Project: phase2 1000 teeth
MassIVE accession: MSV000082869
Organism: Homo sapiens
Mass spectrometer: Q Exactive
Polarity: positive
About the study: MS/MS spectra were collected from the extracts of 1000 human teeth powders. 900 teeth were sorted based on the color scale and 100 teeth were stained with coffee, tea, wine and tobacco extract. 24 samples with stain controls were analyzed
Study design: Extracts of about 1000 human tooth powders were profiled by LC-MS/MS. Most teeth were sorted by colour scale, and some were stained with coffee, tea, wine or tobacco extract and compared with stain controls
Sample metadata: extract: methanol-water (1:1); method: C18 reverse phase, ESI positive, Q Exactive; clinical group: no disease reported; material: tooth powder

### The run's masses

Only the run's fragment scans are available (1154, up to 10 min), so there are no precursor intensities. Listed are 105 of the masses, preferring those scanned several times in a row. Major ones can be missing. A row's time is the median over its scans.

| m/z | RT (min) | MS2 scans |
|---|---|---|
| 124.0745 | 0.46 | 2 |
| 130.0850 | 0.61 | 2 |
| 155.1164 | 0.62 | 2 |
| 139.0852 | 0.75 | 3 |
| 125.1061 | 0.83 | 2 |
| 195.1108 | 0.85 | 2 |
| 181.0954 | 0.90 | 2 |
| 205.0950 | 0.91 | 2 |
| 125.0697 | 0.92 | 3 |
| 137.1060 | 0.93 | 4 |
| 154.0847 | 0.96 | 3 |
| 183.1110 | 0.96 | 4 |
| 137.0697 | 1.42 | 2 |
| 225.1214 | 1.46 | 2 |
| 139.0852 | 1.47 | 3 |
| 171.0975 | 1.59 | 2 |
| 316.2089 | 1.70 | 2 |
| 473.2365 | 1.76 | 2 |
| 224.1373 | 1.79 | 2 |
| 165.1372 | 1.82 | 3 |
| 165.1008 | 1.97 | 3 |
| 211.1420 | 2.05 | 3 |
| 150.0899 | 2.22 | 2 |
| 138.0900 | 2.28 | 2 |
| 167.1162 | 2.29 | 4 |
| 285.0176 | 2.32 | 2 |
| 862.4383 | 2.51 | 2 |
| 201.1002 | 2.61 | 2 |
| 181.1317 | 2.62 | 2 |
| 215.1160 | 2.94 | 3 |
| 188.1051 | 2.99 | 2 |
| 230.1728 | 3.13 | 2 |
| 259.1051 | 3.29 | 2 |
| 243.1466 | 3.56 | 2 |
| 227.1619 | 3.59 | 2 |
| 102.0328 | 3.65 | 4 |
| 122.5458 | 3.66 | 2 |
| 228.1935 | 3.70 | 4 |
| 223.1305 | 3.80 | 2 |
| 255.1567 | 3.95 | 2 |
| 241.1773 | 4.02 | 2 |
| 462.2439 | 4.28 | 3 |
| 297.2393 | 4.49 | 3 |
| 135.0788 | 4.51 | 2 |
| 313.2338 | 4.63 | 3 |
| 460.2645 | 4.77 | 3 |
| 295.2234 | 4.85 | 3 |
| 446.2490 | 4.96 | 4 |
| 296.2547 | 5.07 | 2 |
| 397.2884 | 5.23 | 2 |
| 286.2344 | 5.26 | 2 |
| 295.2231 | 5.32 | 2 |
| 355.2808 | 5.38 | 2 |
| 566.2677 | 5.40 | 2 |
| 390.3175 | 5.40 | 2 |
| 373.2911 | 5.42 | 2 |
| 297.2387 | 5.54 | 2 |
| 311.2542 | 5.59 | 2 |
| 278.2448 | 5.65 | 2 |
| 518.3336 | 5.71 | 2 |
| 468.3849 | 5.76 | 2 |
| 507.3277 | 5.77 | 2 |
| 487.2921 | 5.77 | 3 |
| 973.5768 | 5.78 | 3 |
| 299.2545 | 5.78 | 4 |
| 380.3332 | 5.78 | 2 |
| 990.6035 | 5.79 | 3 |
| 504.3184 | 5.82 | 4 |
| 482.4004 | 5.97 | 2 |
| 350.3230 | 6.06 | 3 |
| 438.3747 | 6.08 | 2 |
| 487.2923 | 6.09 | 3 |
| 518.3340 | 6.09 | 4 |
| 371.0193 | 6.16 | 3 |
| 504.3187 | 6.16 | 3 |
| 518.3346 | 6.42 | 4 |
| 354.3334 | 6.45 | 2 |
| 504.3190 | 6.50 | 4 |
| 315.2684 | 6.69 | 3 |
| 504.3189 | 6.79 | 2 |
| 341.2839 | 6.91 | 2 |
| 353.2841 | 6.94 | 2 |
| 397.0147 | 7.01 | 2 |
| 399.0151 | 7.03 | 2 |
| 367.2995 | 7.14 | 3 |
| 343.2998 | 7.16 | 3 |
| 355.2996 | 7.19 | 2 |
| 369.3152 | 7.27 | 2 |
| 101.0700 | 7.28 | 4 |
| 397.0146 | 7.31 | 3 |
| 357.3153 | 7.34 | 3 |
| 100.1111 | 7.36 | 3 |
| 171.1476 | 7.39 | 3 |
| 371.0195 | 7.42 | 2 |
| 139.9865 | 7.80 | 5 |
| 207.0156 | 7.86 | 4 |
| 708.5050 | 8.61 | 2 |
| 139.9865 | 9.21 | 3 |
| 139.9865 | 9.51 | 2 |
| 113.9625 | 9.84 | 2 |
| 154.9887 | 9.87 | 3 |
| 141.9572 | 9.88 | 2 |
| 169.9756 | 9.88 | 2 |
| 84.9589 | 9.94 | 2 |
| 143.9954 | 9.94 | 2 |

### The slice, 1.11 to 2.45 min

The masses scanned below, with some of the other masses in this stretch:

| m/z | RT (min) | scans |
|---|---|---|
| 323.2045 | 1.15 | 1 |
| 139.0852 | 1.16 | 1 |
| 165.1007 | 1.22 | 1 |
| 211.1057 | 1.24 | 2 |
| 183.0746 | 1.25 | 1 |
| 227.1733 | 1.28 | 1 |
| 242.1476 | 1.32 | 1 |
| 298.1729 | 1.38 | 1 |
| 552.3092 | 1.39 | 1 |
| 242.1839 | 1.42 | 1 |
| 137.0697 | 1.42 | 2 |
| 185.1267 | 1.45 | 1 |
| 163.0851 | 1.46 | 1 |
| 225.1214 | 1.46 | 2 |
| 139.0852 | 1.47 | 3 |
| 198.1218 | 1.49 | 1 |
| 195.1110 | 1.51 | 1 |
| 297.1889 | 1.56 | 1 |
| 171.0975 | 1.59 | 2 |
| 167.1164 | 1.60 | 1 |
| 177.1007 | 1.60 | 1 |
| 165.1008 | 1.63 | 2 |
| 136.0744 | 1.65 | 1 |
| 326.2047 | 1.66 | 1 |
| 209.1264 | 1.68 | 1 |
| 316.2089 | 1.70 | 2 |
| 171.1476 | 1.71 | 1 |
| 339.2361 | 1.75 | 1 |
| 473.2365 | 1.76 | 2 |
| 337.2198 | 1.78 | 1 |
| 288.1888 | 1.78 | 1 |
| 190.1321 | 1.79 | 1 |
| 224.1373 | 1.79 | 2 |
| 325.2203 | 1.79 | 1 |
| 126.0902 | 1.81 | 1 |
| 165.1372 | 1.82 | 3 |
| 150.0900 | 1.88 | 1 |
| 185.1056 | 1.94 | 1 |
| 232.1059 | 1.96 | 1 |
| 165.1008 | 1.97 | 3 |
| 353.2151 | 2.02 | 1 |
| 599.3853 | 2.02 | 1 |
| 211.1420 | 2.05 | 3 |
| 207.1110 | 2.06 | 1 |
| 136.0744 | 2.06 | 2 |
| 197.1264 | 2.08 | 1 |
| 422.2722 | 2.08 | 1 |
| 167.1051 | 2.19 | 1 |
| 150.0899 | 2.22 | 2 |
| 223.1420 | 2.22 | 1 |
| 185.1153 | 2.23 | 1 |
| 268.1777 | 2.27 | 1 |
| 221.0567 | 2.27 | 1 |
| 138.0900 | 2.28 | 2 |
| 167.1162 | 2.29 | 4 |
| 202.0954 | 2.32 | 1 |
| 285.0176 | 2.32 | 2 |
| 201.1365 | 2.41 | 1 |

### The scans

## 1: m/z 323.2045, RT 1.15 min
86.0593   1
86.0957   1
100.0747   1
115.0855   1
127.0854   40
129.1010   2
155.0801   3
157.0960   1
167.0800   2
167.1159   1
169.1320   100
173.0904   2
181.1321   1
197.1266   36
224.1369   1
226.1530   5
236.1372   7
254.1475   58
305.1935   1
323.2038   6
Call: Ion formula probably C16H27N4O3+. Estimated probability 0.83.
Peak assignments: 323.2038 C16H27N4O3+ (precursor) | 254.1475 C12H20N3O3+ loss of C4H7N | 236.1372 C12H18N3O2+ loss of C4H9NO | 226.1530 C11H20N3O2+ loss of C5H7NO | 197.1266 C10H17N2O2+ loss of C6H10N2O | 169.1320 C9H17N2O+ loss of C7H10N2O2 | 127.0854 C6H11N2O+ loss of C10H16N2O2

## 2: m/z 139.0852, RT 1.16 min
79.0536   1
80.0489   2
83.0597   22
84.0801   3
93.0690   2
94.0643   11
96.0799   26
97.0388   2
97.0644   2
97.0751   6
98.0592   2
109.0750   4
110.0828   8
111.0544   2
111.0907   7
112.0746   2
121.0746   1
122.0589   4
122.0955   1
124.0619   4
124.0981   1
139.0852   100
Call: The ion is C7H11N2O+. Estimated probability 0.99.
Peak assignments: 139.0852 C7H11N2O+ (precursor) | 124.0619 C6H8N2O+• | 122.0589 C7H8NO+ loss of NH3 | 121.0746 C7H9N2+ loss of H2O | 112.0746 C6H10NO+ loss of HCN | 111.0907 C6H11N2+ loss of CO | 111.0544 C5H7N2O+ loss of C2H4 | 109.0750 C6H9N2+ loss of CH2O | 98.0592 C5H8NO+ loss of C2H3N | 97.0751 C5H9N2+ loss of C2H2O | 97.0644 C6H9O+ loss of CH2N2 | 97.0388 C4H5N2O+ loss of C3H6 | 96.0799 C6H10N+ loss of HNCO | 94.0643 C6H8N+ loss of CH3NO | 84.0801 C5H10N+ loss of C2HNO | 83.0597 C4H7N2+ loss of C3H4O | 80.0489 C5H6N+ loss of C2H5NO | 79.0536 C6H7+ loss of CH4N2O

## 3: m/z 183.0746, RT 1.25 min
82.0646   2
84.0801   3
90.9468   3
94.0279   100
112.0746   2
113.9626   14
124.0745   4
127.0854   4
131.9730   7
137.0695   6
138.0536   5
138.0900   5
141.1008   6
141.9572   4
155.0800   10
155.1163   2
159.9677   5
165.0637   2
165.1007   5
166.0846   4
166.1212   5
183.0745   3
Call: C8H11N2O3+; most likely C8H10N2O3 as [M+H]+. No structure assigned. Estimated probability 0.90.
Ranked candidates for C8H10N2O3 [M+H]+: 0.14 2-(1H-pyrrole-2-carbonylamino)propanoic acid, CC(NC(=O)c1ccc[nH]1)C(=O)O | 0.86 something else
Peak assignments: 183.0745 C8H11N2O3+ (precursor) | 155.0800 C7H11N2O2+ loss of CO | 138.0536 C7H8NO2+ loss of CH3NO | 137.0695 C7H9N2O+ loss of CH2O2 | 124.0745 C7H10NO+ loss of CHNO2 | 94.0279 C5H4NO+ loss of C3H7NO2

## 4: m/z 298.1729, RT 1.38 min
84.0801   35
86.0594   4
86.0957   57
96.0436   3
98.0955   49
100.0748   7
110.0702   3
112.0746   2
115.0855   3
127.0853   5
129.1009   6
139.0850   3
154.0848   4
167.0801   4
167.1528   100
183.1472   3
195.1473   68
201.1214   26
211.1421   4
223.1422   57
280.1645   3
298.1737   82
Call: Ion formula probably C14H24N3O4+. Estimated probability 0.51.
Peak assignments: 298.1737 C14H24N3O4+ (precursor) | 223.1422 C12H19N2O2+ loss of C2H5NO2 | 211.1421 C11H19N2O2+ loss of C3H5NO2 | 201.1214 C9H17N2O3+ loss of C5H7NO | 195.1473 C11H19N2O+ loss of C3H5NO3 | 167.1528 C10H19N2+ loss of C4H5NO4 | 167.0801 C8H11N2O2+ loss of C6H13NO2 | 154.0848 C8H12NO2+ loss of C6H12N2O2 | 129.1009 C6H13N2O+ loss of C8H11NO3 | 127.0853 C6H11N2O+ loss of C8H13NO3 | 100.0748 C5H10NO+ loss of C9H14N2O3 | 98.0955 C6H12N+ | 86.0957 C5H12N+ | 84.0801 C5H10N+

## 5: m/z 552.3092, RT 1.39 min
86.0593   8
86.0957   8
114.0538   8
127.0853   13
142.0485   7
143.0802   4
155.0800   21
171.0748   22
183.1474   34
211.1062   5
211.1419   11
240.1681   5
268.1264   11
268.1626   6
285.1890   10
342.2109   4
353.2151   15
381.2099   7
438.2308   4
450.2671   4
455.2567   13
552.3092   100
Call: Ranked ion formulas (unconfirmed): C22H43FN7O8+ 0.57. Top candidate: [M+H]+ of C22H42FN7O8. Under C22H43FN7O8+: fragment formulas: 450.2671 C19H37FN5O6+, 381.2099 C15H30FN4O6+, 285.1890 C13H25N4O3+, 268.1626 C13H22N3O3+, 268.1264 C12H18N3O4+, 240.1681 C12H22N3O2+, 211.1419 C11H19N2O2+, 183.1474 C10H19N2O+, 171.0748 C7H11N2O3+, 155.0800 C7H11N2O2+, 143.0802 C6H11N2O2+, 142.0485 C6H8NO3+, 127.0853 C6H11N2O+, 114.0538 C5H8NO2+, 86.0957 C5H12N+, 86.0593 C4H8NO+.

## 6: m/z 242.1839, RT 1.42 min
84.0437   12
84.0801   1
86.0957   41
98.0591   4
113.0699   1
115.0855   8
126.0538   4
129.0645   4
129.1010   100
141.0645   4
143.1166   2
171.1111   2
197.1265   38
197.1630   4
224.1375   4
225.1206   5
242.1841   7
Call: The ion is C12H24N3O2+. A better scan would help confirm this. Estimated probability 0.96.
Ranked candidates: 0.08 isoleucyl-lysine, CCC(C)C(N)C(=O)NC(CCCCN)C(=O)O as [M+H-H2O]+ | 0.07 3-(4-aminobutyl)-6-(2-methylpropyl)piperazine-2,5-dione, CC(C)CC1NC(=O)C(CCCCN)NC1=O as [M+H]+ | 0.85 something else
Peak assignments: 242.1841 C12H24N3O2+ (precursor) | 197.1630 C11H21N2O+ loss of CH3NO | 197.1265 C10H17N2O2+ loss of C2H7N | 129.1010 C6H13N2O+ loss of C6H11NO | 129.0645 C5H9N2O2+ loss of C7H15N | 115.0855 C5H11N2O+ loss of C7H13NO | 98.0591 C5H8NO+ loss of C7H16N2O | 86.0957 C5H12N+ loss of C7H12N2O2 | 84.0437 C4H6NO+ loss of C8H18N2O

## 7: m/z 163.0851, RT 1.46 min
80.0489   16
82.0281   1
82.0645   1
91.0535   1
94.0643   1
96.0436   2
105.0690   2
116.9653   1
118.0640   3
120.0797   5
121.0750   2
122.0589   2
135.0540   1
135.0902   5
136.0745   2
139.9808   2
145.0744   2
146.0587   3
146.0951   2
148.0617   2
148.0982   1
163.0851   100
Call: The ion is C9H11N2O+. Estimated probability 0.99.
Ranked candidates for C9H10N2O [M+H]+: 0.07 demethylcotinine, O=C1CCC(c2cccnc2)N1 | 0.04 N-cyclopropylpyridine-3-carboxamide, O=C(NC1CC1)c1cccnc1 | 0.89 something else
Peak assignments: 163.0851 C9H11N2O+ (precursor) | 148.0617 C8H8N2O+• | 146.0587 C9H8NO+ loss of NH3 | 145.0744 C9H9N2+ loss of H2O | 136.0745 C8H10NO+ loss of HCN | 135.0902 C8H11N2+ loss of CO | 135.0540 C7H7N2O+ loss of C2H4 | 122.0589 C7H8NO+ loss of C2H3N | 121.0750 C7H9N2+ loss of C2H2O | 120.0797 C8H10N+ loss of HNCO | 118.0640 C8H8N+ loss of CH3NO | 105.0690 C8H9+ loss of CH2N2O | 96.0436 C5H6NO+ loss of C4H5N | 94.0643 C6H8N+ loss of C3H3NO | 91.0535 C7H7+ loss of C2H4N2O | 82.0645 C5H8N+ loss of C4H3NO | 82.0281 C4H4NO+ loss of C5H7N | 80.0489 C5H6N+ loss of C4H5NO

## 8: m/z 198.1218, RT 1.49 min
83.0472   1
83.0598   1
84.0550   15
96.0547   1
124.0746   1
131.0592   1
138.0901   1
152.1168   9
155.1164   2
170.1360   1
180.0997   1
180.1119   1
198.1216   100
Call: C9H16N3O2+; most likely C9H15N3O2 as [M+H]+. No structure assigned. Estimated probability 0.95.
Ranked candidates for C9H15N3O2 [M+H]+: 0.11 CC(C)CC(Nc1ncc[nH]1)C(=O)O (in silico) | 0.07 CCC(C)C(Nc1ncc[nH]1)C(=O)O (in silico) | 0.82 something else
Peak assignments: 198.1216 C9H16N3O2+ (precursor) | 180.1119 C9H14N3O+ loss of H2O | 155.1164 C8H15N2O+ loss of HNCO | 152.1168 C8H14N3+ loss of CH2O2 | 138.0901 C8H12NO+ loss of CH4N2O | 131.0592 C8H7N2+ | 96.0547 C4H6N3+ loss of C5H10O2 | 84.0550 C3H6N3+ loss of C6H10O2

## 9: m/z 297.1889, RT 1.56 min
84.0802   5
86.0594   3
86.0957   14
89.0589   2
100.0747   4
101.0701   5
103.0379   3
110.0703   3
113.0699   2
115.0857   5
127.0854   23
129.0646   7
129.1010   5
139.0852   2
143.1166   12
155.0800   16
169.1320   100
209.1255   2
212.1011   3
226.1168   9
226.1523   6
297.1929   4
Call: Ion formula probably C14H25N4O3+. Estimated probability 0.61.
Peak assignments: 297.1929 C14H25N4O3+ (precursor) | 226.1523 C11H20N3O2+ loss of C3H5NO | 226.1168 C10H16N3O3+ loss of C4H9N | 169.1320 C9H17N2O+ loss of C5H8N2O2 | 155.0800 C7H11N2O2+ loss of C7H14N2O | 143.1166 C7H15N2O+ loss of C7H10N2O2 | 129.1010 C6H13N2O+ loss of C8H12N2O2 | 129.0646 C5H9N2O2+ loss of C9H16N2O | 127.0854 C6H11N2O+ loss of C8H14N2O2 | 115.0857 C5H11N2O+ loss of C9H14N2O2 | 101.0701 C4H9N2O+ loss of C10H16N2O2 | 86.0957 C5H12N+ | 84.0802 C5H10N+

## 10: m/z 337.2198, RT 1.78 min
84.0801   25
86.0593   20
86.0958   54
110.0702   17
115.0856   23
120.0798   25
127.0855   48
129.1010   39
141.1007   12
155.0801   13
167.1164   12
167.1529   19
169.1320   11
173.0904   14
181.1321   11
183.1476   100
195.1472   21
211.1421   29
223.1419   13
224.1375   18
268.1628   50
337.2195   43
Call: Level 4: C17H28N4O3 | [M+H]+.
Peak assignments: 337.2195 C17H29N4O3+ (precursor) | 268.1628 C13H22N3O3+ loss of C4H7N | 224.1375 C11H18N3O2+ loss of C6H11NO | 223.1419 C12H19N2O2+ loss of C5H10N2O | 211.1421 C11H19N2O2+ loss of C6H10N2O | 195.1472 C11H19N2O+ loss of C6H10N2O2 | 183.1476 C10H19N2O+ loss of C7H10N2O2 | 181.1321 C10H17N2O+ loss of C7H12N2O2 | 173.0904 C7H13N2O3+ loss of C10H16N2 | 169.1320 C9H17N2O+ loss of C8H12N2O2 | 167.1529 C10H19N2+ loss of C7H10N2O3 | 167.1164 C9H15N2O+ loss of C8H14N2O2 | 155.0801 C7H11N2O2+ loss of C10H18N2O | 141.1007 C7H13N2O+ loss of C10H16N2O2 | 129.1010 C6H13N2O+ | 127.0855 C6H11N2O+ | 120.0798 C8H10N+ | 115.0856 C5H11N2O+ | 110.0702 C5H8N3+ | 86.0958 C5H12N+ | 86.0593 C4H8NO+ | 84.0801 C5H10N+

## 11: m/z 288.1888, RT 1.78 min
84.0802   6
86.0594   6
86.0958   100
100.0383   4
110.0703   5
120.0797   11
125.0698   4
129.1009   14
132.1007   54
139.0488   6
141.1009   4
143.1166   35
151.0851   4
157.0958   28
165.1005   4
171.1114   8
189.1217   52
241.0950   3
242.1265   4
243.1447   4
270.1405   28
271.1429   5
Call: C13H26N3O4+; most likely C13H25N3O4 as [M+H]+. No structure assigned. Estimated probability 0.97.
Ranked candidates for C13H25N3O4 [M+H]+: 0.23 Val-Gly-Leu, CC(C)CC(NC(=O)CNC(=O)C(N)C(C)C)C(=O)O | 0.16 Val-Gly-Ile, CCC(C)C(NC(=O)CNC(=O)C(N)C(C)C)C(=O)O | 0.61 something else
Peak assignments: 189.1217 C8H17N2O3+ loss of C5H9NO | 171.1114 C8H15N2O2+ loss of C5H11NO2 | 157.0958 C7H13N2O2+ loss of C6H13NO2 | 143.1166 C7H15N2O+ loss of C6H11NO3 | 139.0488 C6H7N2O2+ | 132.1007 C6H14NO2+ loss of C7H12N2O2 | 129.1009 C6H13N2O+ loss of C7H13NO3 | 120.0797 C8H10N+ | 110.0703 C5H8N3+ loss of C8H18O4 | 86.0958 C5H12N+ | 86.0594 C4H8NO+ | 84.0802 C5H10N+

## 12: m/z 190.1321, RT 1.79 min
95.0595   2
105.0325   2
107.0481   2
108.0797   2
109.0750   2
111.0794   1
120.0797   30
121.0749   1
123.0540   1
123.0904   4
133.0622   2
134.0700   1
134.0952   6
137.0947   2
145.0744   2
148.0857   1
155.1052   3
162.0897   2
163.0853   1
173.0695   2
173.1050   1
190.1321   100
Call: The ion is C11H16N3+. Estimated probability 0.94.
Peak assignments: 190.1321 C11H16N3+ (precursor) | 145.0744 C9H9N2+ loss of C2H7N | 134.0952 C9H12N+ loss of C2H4N2 | 134.0700 C7H8N3+ loss of C4H8 | 123.0904 C7H11N2+ loss of C4H5N | 121.0749 C7H9N2+ loss of C4H7N | 120.0797 C8H10N+ loss of C3H6N2 | 109.0750 C6H9N2+ loss of C5H7N | 108.0797 C7H10N+ loss of C4H6N2 | 95.0595 C5H7N2+ loss of C6H9N

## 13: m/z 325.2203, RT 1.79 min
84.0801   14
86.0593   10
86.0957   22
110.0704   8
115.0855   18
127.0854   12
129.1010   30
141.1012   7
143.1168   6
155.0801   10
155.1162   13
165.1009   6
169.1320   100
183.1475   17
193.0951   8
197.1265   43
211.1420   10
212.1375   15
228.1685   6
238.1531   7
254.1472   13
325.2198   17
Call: C16H29N4O3+; most likely C16H28N4O3 as [M+H]+. No structure assigned. Estimated probability 0.92.
Peak assignments: 325.2198 C16H29N4O3+ (precursor) | 254.1472 C12H20N3O3+ loss of C4H9N | 238.1531 C12H20N3O2+ loss of C4H9NO | 228.1685 C11H22N3O2+ loss of C5H7NO | 212.1375 C10H18N3O2+ loss of C6H11NO | 211.1420 C11H19N2O2+ loss of C5H10N2O | 197.1265 C10H17N2O2+ loss of C6H12N2O | 193.0951 C10H13N2O2+ loss of C6H16N2O | 183.1475 C10H19N2O+ loss of C6H10N2O2 | 169.1320 C9H17N2O+ loss of C7H12N2O2 | 165.1009 C9H13N2O+ loss of C7H16N2O2 | 155.1162 C8H15N2O+ loss of C8H14N2O2 | 155.0801 C7H11N2O2+ loss of C9H18N2O | 143.1168 C7H15N2O+ loss of C9H14N2O2 | 141.1012 C7H13N2O+ loss of C9H16N2O2 | 129.1010 C6H13N2O+ loss of C10H16N2O2 | 127.0854 C6H11N2O+ loss of C10H18N2O2 | 115.0855 C5H11N2O+ | 110.0704 C5H8N3+ | 86.0957 C5H12N+ | 86.0593 C4H8NO+ | 84.0801 C5H10N+

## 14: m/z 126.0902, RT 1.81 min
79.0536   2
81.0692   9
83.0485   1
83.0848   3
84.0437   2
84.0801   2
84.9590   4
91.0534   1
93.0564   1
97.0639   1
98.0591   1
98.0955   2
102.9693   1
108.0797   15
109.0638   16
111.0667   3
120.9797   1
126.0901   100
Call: C7H12NO+; most likely C7H11NO as [M+H]+. No structure assigned. Estimated probability 0.83.
Peak assignments: 126.0901 C7H12NO+ (precursor) | 109.0638 C7H9O+ loss of NH3 | 108.0797 C7H10N+ loss of H2O | 98.0955 C6H12N+ loss of CO | 98.0591 C5H8NO+ loss of C2H4 | 84.0801 C5H10N+ loss of C2H2O | 84.0437 C4H6NO+ loss of C3H6 | 83.0848 C6H11+ loss of HNCO | 81.0692 C6H9+ loss of CH3NO | 79.0536 C6H7+ loss of CH5NO

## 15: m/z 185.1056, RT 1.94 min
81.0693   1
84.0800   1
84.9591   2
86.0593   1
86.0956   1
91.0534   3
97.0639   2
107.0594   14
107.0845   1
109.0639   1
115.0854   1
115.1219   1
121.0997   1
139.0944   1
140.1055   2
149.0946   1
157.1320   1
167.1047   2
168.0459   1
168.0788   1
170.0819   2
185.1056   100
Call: C12H13N2+; most likely C12H12N2 as [M+H]+. No structure assigned. Estimated probability 0.90.
Peak assignments: 185.1056 C12H13N2+ (precursor) | 170.0819 C11H10N2+• | 168.0788 C12H10N+ loss of NH3 | 107.0845 C8H11+ loss of C4H2N2 | 107.0594 C6H7N2+ loss of C6H6 | 91.0534 C7H7+ loss of C5H6N2 | 81.0693 C6H9+ loss of C6H4N2

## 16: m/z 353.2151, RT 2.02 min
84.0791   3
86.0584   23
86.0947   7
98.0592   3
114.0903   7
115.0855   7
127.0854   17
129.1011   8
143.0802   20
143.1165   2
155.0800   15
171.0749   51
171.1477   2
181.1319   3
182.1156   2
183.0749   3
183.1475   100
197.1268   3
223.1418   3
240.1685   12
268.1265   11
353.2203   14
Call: C17H29N4O4+; most likely C17H28N4O4 as [M+H]+. No structure assigned. Estimated probability 0.81.
Peak assignments: 268.1265 C12H18N3O4+ loss of C5H11N | 240.1685 C12H22N3O2+ loss of C5H7NO2 | 183.1475 C10H19N2O+ loss of C7H10N2O3 | 171.0749 C7H11N2O3+ loss of C10H18N2O | 155.0800 C7H11N2O2+ loss of C10H18N2O2 | 143.0802 C6H11N2O2+ | 129.1011 C6H13N2O+ | 127.0854 C6H11N2O+ | 115.0855 C5H11N2O+ | 114.0903 C6H12NO+ | 86.0947 C5H12N+ | 86.0584 C4H8NO+

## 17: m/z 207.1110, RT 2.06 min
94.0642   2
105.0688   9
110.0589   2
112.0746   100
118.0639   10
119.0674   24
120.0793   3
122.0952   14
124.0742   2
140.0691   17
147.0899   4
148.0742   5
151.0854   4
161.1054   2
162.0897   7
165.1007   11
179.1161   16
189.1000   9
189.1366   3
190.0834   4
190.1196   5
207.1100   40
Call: The ion is C11H15N2O2+. Estimated probability 0.97.
Peak assignments: 207.1100 C11H15N2O2+ (precursor) | 189.1000 C11H13N2O+ loss of H2O | 179.1161 C10H15N2O+ loss of CO | 165.1007 C9H13N2O+ loss of C2H2O | 162.0897 C10H12NO+ loss of CH3NO | 148.0742 C9H10NO+ loss of C2H5NO | 147.0899 C9H11N2+ loss of C2H4O2 | 140.0691 C7H10NO2+ loss of C4H5N | 122.0952 C8H12N+ loss of C3H3NO2 | 118.0639 C8H8N+ loss of C3H7NO2 | 112.0746 C6H10NO+ loss of C5H5NO | 105.0688 C8H9+ loss of C3H6N2O2

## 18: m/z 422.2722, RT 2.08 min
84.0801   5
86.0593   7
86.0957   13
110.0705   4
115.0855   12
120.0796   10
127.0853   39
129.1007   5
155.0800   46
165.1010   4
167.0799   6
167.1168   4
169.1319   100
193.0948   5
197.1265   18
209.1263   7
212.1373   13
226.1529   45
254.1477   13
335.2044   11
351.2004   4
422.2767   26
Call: Ion formula probably C21H36N5O4+. Estimated probability 0.66.
Peak assignments: 422.2767 C21H36N5O4+ (precursor) | 335.2044 C17H27N4O3+ loss of C4H9NO | 254.1477 C12H20N3O3+ loss of C9H16N2O | 226.1529 C11H20N3O2+ loss of C10H16N2O2 | 212.1373 C10H18N3O2+ | 209.1263 C11H17N2O2+ | 197.1265 C10H17N2O2+ | 193.0948 C10H13N2O2+ | 169.1319 C9H17N2O+ | 167.0799 C8H11N2O2+ | 155.0800 C7H11N2O2+ | 129.1007 C6H13N2O+ | 127.0853 C6H11N2O+ | 120.0796 C8H10N+ | 115.0855 C5H11N2O+ | 86.0957 C5H12N+ | 86.0593 C4H8NO+ | 84.0801 C5H10N+

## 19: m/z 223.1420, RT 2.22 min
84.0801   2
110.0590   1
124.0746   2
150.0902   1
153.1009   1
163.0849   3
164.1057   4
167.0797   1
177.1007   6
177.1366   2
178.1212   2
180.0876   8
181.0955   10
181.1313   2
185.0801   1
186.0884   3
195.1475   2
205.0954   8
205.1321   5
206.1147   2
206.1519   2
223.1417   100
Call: The ion is C12H19N2O2+. Estimated probability 0.99.
Peak assignments: 223.1417 C12H19N2O2+ (precursor) | 206.1147 C12H16NO2+ loss of NH3 | 205.1321 C12H17N2O+ loss of H2O | 195.1475 C11H19N2O+ loss of CO | 181.1313 C10H17N2O+ loss of C2H2O | 181.0955 C9H13N2O2+ loss of C3H6 | 180.0876 C9H12N2O2+• | 178.1212 C11H16NO+ loss of CH3NO | 177.1366 C11H17N2+ loss of CH2O2 | 177.1007 C10H13N2O+ loss of C2H6O | 167.0797 C8H11N2O2+ loss of C4H8 | 164.1057 C10H14NO+ loss of C2H5NO | 163.0849 C9H11N2O+ loss of C3H8O | 153.1009 C8H13N2O+ loss of C4H6O | 150.0902 C9H12NO+ loss of C3H7NO | 124.0746 C7H10NO+ loss of C5H9NO | 110.0590 C6H8NO+ loss of C6H11NO | 84.0801 C5H10N+ loss of C7H9NO2

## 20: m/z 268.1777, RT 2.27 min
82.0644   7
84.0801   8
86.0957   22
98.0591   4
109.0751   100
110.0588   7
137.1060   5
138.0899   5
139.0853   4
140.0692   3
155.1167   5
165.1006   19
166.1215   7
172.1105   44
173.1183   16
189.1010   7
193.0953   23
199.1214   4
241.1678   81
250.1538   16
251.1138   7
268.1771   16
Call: Ranked ion formulas (unconfirmed): C17H22N3+ 0.18. Precursor loses HCN to 241.1678. Low-mass fragments fit 172.1105 C12H14N+, 137.1060 C8H13N2+, 109.0751 C6H9N2+, 86.0957 C5H12N+, 84.0801 C5H10N+, 82.0644 C5H8N+.

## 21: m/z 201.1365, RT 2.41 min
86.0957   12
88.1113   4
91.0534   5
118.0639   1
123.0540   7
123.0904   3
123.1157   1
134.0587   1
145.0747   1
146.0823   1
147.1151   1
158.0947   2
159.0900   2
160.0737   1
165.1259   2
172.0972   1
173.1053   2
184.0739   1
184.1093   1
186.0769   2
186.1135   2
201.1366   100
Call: The ion is C13H17N2+. Estimated probability 0.99.
Peak assignments: 201.1366 C13H17N2+ (precursor) | 186.1135 C12H14N2+• | 173.1053 C11H13N2+ loss of C2H4 | 159.0900 C10H11N2+ loss of C3H6 | 158.0947 C11H12N+ loss of C2H5N | 147.1151 C11H15+ loss of C2H2N2 | 145.0747 C9H9N2+ loss of C4H8 | 123.1157 C9H15+ loss of C4H2N2 | 123.0904 C7H11N2+ loss of C6H6 | 118.0639 C8H8N+ loss of C5H9N | 91.0534 C7H7+ loss of C6H10N2 | 86.0957 C5H12N+ loss of C8H5N

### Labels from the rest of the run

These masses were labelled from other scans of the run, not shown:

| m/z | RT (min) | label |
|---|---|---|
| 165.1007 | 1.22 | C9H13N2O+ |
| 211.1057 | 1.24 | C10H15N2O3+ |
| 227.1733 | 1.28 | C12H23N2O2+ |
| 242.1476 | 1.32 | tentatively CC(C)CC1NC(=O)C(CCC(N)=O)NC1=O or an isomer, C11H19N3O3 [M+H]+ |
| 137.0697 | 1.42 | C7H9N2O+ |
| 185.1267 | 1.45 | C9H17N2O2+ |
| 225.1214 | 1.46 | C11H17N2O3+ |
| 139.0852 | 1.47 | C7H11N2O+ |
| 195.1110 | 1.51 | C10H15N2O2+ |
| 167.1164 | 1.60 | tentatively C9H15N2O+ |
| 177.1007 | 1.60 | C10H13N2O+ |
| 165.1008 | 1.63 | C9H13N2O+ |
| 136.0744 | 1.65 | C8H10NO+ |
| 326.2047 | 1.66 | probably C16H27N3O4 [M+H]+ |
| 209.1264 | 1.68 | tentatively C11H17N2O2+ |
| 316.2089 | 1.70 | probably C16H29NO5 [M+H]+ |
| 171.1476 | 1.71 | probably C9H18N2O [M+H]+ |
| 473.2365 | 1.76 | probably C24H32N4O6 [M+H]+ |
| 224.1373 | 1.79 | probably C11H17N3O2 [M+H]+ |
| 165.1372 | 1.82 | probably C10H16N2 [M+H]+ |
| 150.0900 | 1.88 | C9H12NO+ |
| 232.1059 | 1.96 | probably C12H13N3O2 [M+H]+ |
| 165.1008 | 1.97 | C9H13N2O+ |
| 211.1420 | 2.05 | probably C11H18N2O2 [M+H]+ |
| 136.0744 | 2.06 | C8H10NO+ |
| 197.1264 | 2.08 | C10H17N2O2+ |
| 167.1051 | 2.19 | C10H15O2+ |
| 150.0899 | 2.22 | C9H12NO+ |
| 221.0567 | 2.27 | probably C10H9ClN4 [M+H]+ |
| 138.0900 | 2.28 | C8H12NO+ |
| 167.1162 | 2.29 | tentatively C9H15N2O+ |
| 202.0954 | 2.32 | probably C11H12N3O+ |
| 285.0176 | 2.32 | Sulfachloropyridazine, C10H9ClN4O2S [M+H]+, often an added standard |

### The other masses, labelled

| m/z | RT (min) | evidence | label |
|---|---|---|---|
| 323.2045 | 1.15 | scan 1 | tentatively C16H27N4O3+ |
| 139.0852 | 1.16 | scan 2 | C7H11N2O+ |
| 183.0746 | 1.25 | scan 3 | probably C8H10N2O3 [M+H]+ |
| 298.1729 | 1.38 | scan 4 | tentatively C14H24N3O4+ |
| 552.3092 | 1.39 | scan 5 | unknown |
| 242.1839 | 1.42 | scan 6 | probably C12H24N3O2+ |
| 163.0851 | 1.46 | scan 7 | C9H11N2O+ |
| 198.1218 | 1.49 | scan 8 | probably C9H15N3O2 [M+H]+ |
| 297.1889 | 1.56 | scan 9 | tentatively C14H25N4O3+ |
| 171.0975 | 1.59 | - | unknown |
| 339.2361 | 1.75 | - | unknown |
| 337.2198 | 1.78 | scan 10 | probably C17H28N4O3 [M+H]+ |
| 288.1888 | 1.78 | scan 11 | probably C13H25N3O4 [M+H]+ |
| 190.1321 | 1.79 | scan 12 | C11H16N3+ |
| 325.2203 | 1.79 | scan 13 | probably C16H28N4O3 [M+H]+ |
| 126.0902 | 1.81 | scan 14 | probably C7H11NO [M+H]+ |
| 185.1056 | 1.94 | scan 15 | probably C12H12N2 [M+H]+ |
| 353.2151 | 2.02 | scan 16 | probably C17H28N4O4 [M+H]+ |
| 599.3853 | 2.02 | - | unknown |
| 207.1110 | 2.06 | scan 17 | C11H15N2O2+ |
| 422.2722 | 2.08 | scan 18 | tentatively C21H36N5O4+ |
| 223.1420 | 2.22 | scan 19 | C12H19N2O2+ |
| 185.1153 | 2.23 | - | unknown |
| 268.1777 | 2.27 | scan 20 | unknown |
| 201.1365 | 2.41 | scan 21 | C13H17N2+ |